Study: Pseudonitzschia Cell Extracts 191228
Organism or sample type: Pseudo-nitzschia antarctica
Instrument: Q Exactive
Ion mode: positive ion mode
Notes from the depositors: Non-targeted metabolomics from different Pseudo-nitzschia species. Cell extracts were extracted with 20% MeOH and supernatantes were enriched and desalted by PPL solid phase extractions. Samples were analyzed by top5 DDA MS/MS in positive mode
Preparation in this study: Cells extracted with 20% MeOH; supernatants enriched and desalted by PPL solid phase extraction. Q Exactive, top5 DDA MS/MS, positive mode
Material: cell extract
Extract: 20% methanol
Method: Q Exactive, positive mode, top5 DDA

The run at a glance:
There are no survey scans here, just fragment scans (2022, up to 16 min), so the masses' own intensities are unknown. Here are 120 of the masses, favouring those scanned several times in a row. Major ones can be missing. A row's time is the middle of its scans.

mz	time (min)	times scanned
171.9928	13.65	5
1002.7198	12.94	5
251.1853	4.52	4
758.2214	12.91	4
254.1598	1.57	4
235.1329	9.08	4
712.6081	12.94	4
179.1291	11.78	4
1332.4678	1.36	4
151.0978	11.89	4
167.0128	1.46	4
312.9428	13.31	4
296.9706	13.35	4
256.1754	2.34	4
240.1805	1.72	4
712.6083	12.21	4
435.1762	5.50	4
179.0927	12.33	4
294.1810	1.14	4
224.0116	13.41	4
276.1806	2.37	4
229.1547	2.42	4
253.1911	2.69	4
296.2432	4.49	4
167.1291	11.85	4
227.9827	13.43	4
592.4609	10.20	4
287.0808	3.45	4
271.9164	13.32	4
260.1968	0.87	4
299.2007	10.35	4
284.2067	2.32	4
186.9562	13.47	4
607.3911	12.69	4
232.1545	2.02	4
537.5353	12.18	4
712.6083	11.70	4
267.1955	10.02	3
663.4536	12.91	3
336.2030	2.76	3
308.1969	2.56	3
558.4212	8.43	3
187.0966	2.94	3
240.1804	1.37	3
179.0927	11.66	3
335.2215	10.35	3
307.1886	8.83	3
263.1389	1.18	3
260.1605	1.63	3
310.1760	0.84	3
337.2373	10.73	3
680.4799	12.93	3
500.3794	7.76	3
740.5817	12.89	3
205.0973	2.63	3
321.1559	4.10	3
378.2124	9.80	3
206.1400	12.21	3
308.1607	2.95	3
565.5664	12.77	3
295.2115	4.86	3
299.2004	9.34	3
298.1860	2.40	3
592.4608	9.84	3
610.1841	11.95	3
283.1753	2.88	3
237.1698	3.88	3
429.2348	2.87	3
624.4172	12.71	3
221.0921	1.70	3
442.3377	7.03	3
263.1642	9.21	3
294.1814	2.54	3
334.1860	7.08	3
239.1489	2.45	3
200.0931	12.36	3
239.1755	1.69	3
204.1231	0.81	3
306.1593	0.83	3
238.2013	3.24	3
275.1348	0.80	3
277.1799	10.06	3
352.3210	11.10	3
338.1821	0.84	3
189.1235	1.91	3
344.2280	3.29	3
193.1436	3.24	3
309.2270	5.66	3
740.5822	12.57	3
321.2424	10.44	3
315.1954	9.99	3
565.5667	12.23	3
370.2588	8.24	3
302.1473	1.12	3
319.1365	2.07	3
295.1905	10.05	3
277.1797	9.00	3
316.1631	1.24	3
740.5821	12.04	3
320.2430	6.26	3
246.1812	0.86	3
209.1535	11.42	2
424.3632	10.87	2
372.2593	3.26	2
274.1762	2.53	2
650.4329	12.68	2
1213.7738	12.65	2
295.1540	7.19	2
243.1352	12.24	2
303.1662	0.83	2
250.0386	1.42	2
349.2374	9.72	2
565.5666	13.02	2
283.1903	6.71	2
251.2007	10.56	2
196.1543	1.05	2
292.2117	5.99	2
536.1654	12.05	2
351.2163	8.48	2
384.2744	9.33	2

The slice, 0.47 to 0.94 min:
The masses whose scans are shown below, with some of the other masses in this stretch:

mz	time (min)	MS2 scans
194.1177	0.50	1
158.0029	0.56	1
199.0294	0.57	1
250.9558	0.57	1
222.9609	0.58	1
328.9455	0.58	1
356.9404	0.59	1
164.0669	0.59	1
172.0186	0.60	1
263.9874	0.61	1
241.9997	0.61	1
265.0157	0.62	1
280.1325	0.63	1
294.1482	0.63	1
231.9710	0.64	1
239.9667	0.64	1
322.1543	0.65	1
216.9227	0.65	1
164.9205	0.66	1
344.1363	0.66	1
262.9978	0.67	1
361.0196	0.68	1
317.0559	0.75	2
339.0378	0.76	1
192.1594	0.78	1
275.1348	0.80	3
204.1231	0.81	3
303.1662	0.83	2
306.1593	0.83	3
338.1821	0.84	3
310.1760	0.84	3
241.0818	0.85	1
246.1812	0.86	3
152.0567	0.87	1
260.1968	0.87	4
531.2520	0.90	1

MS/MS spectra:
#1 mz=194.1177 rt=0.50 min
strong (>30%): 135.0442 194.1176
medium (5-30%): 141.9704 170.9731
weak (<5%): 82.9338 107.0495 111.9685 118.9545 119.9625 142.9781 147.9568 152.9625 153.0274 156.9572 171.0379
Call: The ion is C11H16NO2+. This scan alone may not settle the call. (p = 0.94).
Assigned peaks: 194.1176 = C11H16NO2+ precursor | 135.0442 = C8H7O2+ (loss of C3H9N) | 107.0495 = C7H7O+ (loss of C4H9NO)
Structure candidates for C11H16NO2 [M]+, most likely first: 0.39 (4-carboxyphenyl)methyl-trimethylazanium, C[N+](C)(C)Cc1ccc(C(=O)O)cc1 | 0.61 not listed

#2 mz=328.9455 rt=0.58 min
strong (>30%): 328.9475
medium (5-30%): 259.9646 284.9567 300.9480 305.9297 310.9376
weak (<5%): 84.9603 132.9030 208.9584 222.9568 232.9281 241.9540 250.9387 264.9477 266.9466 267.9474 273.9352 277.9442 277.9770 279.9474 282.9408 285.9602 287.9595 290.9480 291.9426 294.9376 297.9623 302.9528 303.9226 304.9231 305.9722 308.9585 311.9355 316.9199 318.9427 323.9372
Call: Reads as inorganic or metal-containing ion. (p = 0.80)

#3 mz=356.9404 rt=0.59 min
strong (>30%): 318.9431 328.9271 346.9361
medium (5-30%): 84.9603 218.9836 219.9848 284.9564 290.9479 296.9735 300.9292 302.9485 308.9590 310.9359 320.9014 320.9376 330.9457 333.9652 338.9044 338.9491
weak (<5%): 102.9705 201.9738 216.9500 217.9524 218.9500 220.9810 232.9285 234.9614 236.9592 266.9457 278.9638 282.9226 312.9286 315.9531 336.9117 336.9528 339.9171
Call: Reads as inorganic or metal-containing ion. (p = 0.80)

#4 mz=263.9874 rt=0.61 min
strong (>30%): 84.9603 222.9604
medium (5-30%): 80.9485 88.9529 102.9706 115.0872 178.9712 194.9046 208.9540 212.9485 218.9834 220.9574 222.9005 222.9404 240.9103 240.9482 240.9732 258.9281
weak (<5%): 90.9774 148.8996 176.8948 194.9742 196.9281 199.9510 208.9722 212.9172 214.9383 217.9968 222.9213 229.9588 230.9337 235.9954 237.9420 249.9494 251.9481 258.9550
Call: Reads as inorganic or metal-containing ion. (p = 0.80)

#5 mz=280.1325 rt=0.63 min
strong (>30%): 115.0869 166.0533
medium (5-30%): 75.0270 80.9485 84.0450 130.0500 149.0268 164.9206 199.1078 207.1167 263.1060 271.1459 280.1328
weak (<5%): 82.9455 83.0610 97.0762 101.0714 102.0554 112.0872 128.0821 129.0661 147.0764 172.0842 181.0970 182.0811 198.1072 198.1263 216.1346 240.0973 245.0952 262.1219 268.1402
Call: C10H22N3O4S+; most likely C10H21N3O4S as [M+H]+. No structure assigned. (p = 0.77).
Assigned peaks: 280.1328 = C10H22N3O4S+ precursor | 263.1060 = C10H19N2O4S+ (loss of NH3) | 207.1167 = C8H19N2O2S+ (loss of C2H3NO2) | 199.1078 = C9H15N2O3+ | 166.0533 = C5H12NO3S+ (loss of C5H10N2O) | 149.0268 = C5H9O3S+ (loss of C5H13N3O) | 130.0500 = C5H8NO3+ (loss of C5H14N2OS) | 115.0869 = C5H11N2O+ (loss of C5H11NO3S) | 102.0554 = C4H8NO2+ (loss of C6H14N2O2S) | 84.0450 = C4H6NO+ (loss of C6H16N2O3S) | 75.0270 = C3H7S+

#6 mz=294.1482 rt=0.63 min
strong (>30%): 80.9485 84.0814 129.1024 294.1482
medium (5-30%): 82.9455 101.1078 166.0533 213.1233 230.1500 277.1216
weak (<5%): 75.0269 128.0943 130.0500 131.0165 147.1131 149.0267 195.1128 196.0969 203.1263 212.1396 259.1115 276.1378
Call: Small ions: 129.1024 C6H13N2O+, 101.1078 C5H13N2+, 84.0814 C5H10N+.

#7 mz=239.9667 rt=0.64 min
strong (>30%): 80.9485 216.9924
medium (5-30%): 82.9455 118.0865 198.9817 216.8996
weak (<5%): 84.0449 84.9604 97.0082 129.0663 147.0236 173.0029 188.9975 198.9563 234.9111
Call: Reads as inorganic or metal-containing ion. This scan alone may not settle the call. (p = 0.78)

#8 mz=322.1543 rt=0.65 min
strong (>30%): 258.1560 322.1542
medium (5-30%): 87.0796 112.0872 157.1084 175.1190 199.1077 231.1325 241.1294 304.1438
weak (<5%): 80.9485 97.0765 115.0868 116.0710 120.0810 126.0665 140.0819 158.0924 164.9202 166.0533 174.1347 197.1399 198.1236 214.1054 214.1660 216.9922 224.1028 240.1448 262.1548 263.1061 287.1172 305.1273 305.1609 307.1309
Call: C11H24N5O4S+; most likely C11H23N5O4S as [M+H]+. No structure assigned. (p = 0.98).
Assigned peaks: 322.1542 = C11H24N5O4S+ precursor | 304.1438 = C11H22N5O3S+ (loss of H2O) | 258.1560 = C10H20N5O3+ (loss of CH4OS) | 241.1294 = C10H17N4O3+ | 199.1077 = C9H15N2O3+ (loss of C2H9N3OS) | 198.1236 = C9H16N3O2+ (loss of C2H8N2O2S) | 175.1190 = C6H15N4O2+ (loss of C5H9NO2S) | 158.0924 = C6H12N3O2+ (loss of C5H12N2O2S) | 157.1084 = C6H13N4O+ (loss of C5H11NO3S) | 112.0872 = C5H10N3+

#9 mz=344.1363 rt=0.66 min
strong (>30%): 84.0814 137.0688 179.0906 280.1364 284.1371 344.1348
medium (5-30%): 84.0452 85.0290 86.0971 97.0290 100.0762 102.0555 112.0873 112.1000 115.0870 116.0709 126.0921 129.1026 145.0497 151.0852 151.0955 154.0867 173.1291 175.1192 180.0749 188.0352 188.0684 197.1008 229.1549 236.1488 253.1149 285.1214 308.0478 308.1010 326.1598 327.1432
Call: Appears at about the same time as scan 8, and together they fit one molecule, C11H23N5O4S, as [M+H]+ there and [M+Na]+ here. From this scan alone: Small ions: 173.1291 C8H17N2O2+, 154.0867 C8H12NO2+, 129.1026 C6H13N2O+, 126.0921 C7H12NO+, 116.0709 C5H10NO2+, 115.0870 C5H11N2O+, 112.0873 C5H10N3+, 102.0555 C4H8NO2+, 100.0762 C5H10NO+, 97.0290 C5H5O2+, 86.0971 C5H12N+, 85.0290 C4H5O2+, 84.0814 C5H10N+, 84.0452 C4H6NO+.

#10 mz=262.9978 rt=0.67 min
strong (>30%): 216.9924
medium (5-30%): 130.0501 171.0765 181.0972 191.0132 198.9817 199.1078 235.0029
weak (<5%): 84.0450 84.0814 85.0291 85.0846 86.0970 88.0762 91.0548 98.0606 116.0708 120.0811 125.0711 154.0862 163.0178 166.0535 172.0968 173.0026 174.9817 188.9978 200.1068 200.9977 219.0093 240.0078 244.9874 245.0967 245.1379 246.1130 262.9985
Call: Neutral losses: CO to 235.0029, CH2O2 to 216.9924, CH2O2 + H2O to 198.9817.

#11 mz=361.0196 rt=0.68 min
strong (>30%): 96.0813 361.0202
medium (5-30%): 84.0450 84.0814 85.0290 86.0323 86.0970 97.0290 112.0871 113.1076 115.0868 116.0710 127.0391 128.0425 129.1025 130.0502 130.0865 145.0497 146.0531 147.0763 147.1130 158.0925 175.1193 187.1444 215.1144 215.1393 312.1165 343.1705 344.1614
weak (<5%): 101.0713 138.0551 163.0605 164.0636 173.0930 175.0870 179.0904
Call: Candidate ion formulas, none certain: C10H15KN2O8P+, score 0.69. Top candidate: [M+K]+ of C10H15N2O8P. If C10H15KN2O8P+: fragment formulas: 175.0870 C10H11N2O+, 173.0930 C7H13N2O3+, 163.0605 C6H11O5+, 147.0763 C5H11N2O3+, 145.0497 C6H9O4+, 138.0551 C7H8NO2+, 130.0865 C6H12NO2+, 130.0502 C5H8NO3+, 129.1025 C6H13N2O+, 127.0391 C6H7O3+, 116.0710 C5H10NO2+, 115.0868 C5H11N2O+, 113.1076 C6H13N2+, 101.0713 C4H9N2O+, 97.0290 C5H5O2+, 96.0813 C6H10N+, 86.0970 C5H12N+, 85.0290 C4H5O2+, 84.0814 C5H10N+, 84.0450 C4H6NO+.

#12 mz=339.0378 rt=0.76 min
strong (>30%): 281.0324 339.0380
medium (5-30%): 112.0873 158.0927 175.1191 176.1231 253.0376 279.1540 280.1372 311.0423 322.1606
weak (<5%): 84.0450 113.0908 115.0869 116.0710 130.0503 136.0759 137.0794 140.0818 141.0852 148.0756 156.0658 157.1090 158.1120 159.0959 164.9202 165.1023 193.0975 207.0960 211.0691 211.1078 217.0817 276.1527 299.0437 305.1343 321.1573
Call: Neutral losses: C3H2O3 to 253.0376. Small ions: 136.0759 C8H10NO+, 130.0503 C5H8NO3+, 116.0710 C5H10NO2+, 112.0873 C5H10N3+, 84.0450 C4H6NO+.

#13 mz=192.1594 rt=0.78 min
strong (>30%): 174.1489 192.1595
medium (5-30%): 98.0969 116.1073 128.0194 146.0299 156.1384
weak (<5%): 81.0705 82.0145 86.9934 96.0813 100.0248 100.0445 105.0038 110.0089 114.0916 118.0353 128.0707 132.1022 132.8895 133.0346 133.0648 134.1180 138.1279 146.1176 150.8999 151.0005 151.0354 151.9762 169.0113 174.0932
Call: Triisopropanolamine, CC(O)CN(CC(C)O)CC(C)O; C9H21NO3, [M+H]+. No standard was run. (p = 0.91).
Assigned peaks: 192.1595 = C9H22NO3+ precursor | 174.1489 = C9H20NO2+ (loss of H2O) | 156.1384 = C9H18NO+ (loss of 2 H2O) | 116.1073 = C6H14NO+ (loss of C3H8O2) | 114.0916 = C6H12NO+ | 98.0969 = C6H12N+
Structure candidates for C9H21NO3 [M+H]+, most likely first: 0.91 Triisopropanolamine, CC(O)CN(CC(C)O)CC(C)O | 0.09 not listed

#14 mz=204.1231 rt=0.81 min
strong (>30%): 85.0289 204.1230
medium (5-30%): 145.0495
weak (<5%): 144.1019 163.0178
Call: The ion is C9H18NO4+. (p = 1.00).
Assigned peaks: 204.1230 = C9H18NO4+ precursor | 145.0495 = C6H9O4+ (loss of C3H9N) | 144.1019 = C7H14NO2+ (loss of C2H4O2) | 85.0289 = C4H5O2+ (loss of C5H13NO2)

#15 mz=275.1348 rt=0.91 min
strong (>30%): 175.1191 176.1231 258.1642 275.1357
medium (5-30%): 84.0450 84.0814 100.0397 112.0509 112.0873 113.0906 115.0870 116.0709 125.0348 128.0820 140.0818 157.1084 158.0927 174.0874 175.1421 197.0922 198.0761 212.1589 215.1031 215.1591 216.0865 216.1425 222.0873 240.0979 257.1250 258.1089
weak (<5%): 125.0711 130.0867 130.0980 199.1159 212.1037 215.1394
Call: [M+H]+ of C10H18N4O5; probably 5-carbamimidamido-2-(3-carboxypropanoylamino)pentanoic acid, NC(N)=NCCCC(NC(=O)CCC(=O)O)C(=O)O or a near isomer. (p = 0.75). Likely class: Carboxylic acids and derivatives.
Assigned peaks: 275.1357 = C10H19N4O5+ precursor | 258.1089 = C10H16N3O5+ (loss of NH3) | 257.1250 = C10H17N4O4+ (loss of H2O) | 240.0979 = C10H14N3O4+ (loss of H2O + NH3) | 222.0873 = C10H12N3O3+ (loss of 2 H2O + NH3) | 216.0865 = C9H14NO5+ (loss of CH5N3) | 215.1031 = C9H15N2O4+ (loss of CH4N2O) | 212.1037 = C9H14N3O3+ (loss of CH5NO2) | 198.0761 = C9H12NO4+ (loss of CH7N3O) | 197.0922 = C9H13N2O3+ (loss of CH6N2O2) | 175.1191 = C6H15N4O2+ (loss of C4H4O3) | 174.0874 = C6H12N3O3+ (loss of C4H7NO2) | 158.0927 = C6H12N3O2+ (loss of C4H7NO3) | 157.1084 = C6H13N4O+ (loss of C4H6O4) | 140.0818 = C6H10N3O+ (loss of C4H9NO4) | 130.0980 = C5H12N3O+ (loss of C5H7NO4) | 130.0867 = C6H12NO2+ (loss of C4H7N3O3) | 128.0820 = C5H10N3O+ (loss of C5H9NO4) | 125.0711 = C6H9N2O+ (loss of C4H10N2O4) | 125.0348 = C5H5N2O2+ (loss of C5H14N2O3) | 116.0709 = C5H10NO2+ (loss of C5H9N3O3) | 115.0870 = C5H11N2O+ (loss of C5H8N2O4) | 112.0873 = C5H10N3+ (loss of C5H9NO5) | 112.0509 = C4H6N3O+ (loss of C6H13NO4) | 100.0397 = C4H6NO2+ (loss of C6H13N3O3) | 84.0814 = C5H10N+ (loss of C5H9N3O5) | 84.0450 = C4H6NO+ (loss of C6H13N3O4)
Structure candidates for C10H18N4O5 [M+H]+, most likely first: 0.43 5-carbamimidamido-2-(3-carboxypropanoylamino)pentanoic acid, NC(N)=NCCCC(NC(=O)CCC(=O)O)C(=O)O | 0.57 not listed

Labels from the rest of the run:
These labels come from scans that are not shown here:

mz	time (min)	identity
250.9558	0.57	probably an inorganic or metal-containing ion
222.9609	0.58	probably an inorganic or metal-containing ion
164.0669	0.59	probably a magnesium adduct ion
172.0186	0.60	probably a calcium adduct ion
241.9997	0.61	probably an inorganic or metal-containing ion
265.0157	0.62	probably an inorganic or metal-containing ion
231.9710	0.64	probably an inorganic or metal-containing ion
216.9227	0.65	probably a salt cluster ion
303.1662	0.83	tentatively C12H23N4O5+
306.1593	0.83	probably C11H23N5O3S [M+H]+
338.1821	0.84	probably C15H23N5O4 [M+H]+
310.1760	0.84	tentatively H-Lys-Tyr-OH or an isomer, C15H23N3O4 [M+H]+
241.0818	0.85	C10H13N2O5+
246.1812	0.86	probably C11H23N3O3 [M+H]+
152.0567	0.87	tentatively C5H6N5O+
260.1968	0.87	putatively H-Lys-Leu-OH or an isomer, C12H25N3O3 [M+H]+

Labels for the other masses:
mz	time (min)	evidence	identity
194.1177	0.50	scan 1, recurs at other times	probably C11H16NO2+ (perhaps background, or a peak's tail)
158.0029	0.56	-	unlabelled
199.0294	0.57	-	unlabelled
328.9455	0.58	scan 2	probably an inorganic or metal-containing ion
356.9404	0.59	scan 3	probably an inorganic or metal-containing ion
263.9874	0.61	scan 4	probably an inorganic or metal-containing ion
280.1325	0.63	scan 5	probably C10H21N3O4S [M+H]+
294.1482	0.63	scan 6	unlabelled
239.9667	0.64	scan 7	probably an inorganic or metal-containing ion
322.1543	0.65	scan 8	probably C11H23N5O4S [M+H]+
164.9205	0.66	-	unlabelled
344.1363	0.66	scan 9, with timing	probably [M+Na]+ of the molecule that gives 322.1543 (C11H23N5O4S)
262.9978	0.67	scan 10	unlabelled
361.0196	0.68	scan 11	unlabelled
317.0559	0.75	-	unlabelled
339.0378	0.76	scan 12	unlabelled
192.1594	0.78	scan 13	Triisopropanolamine, C9H21NO3 [M+H]+, usually a lab contaminant
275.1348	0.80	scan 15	likely 5-carbamimidamido-2-(3-carboxypropanoylamino)pentanoic acid or an isomer, C10H18N4O5 [M+H]+
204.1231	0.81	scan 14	C9H18NO4+
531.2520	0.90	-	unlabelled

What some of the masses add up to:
- At 0.65 min, 2 masses probably come from one molecule, C11H23N5O4S: 322.1543 [M+H]+ and 344.1363 [M+Na]+.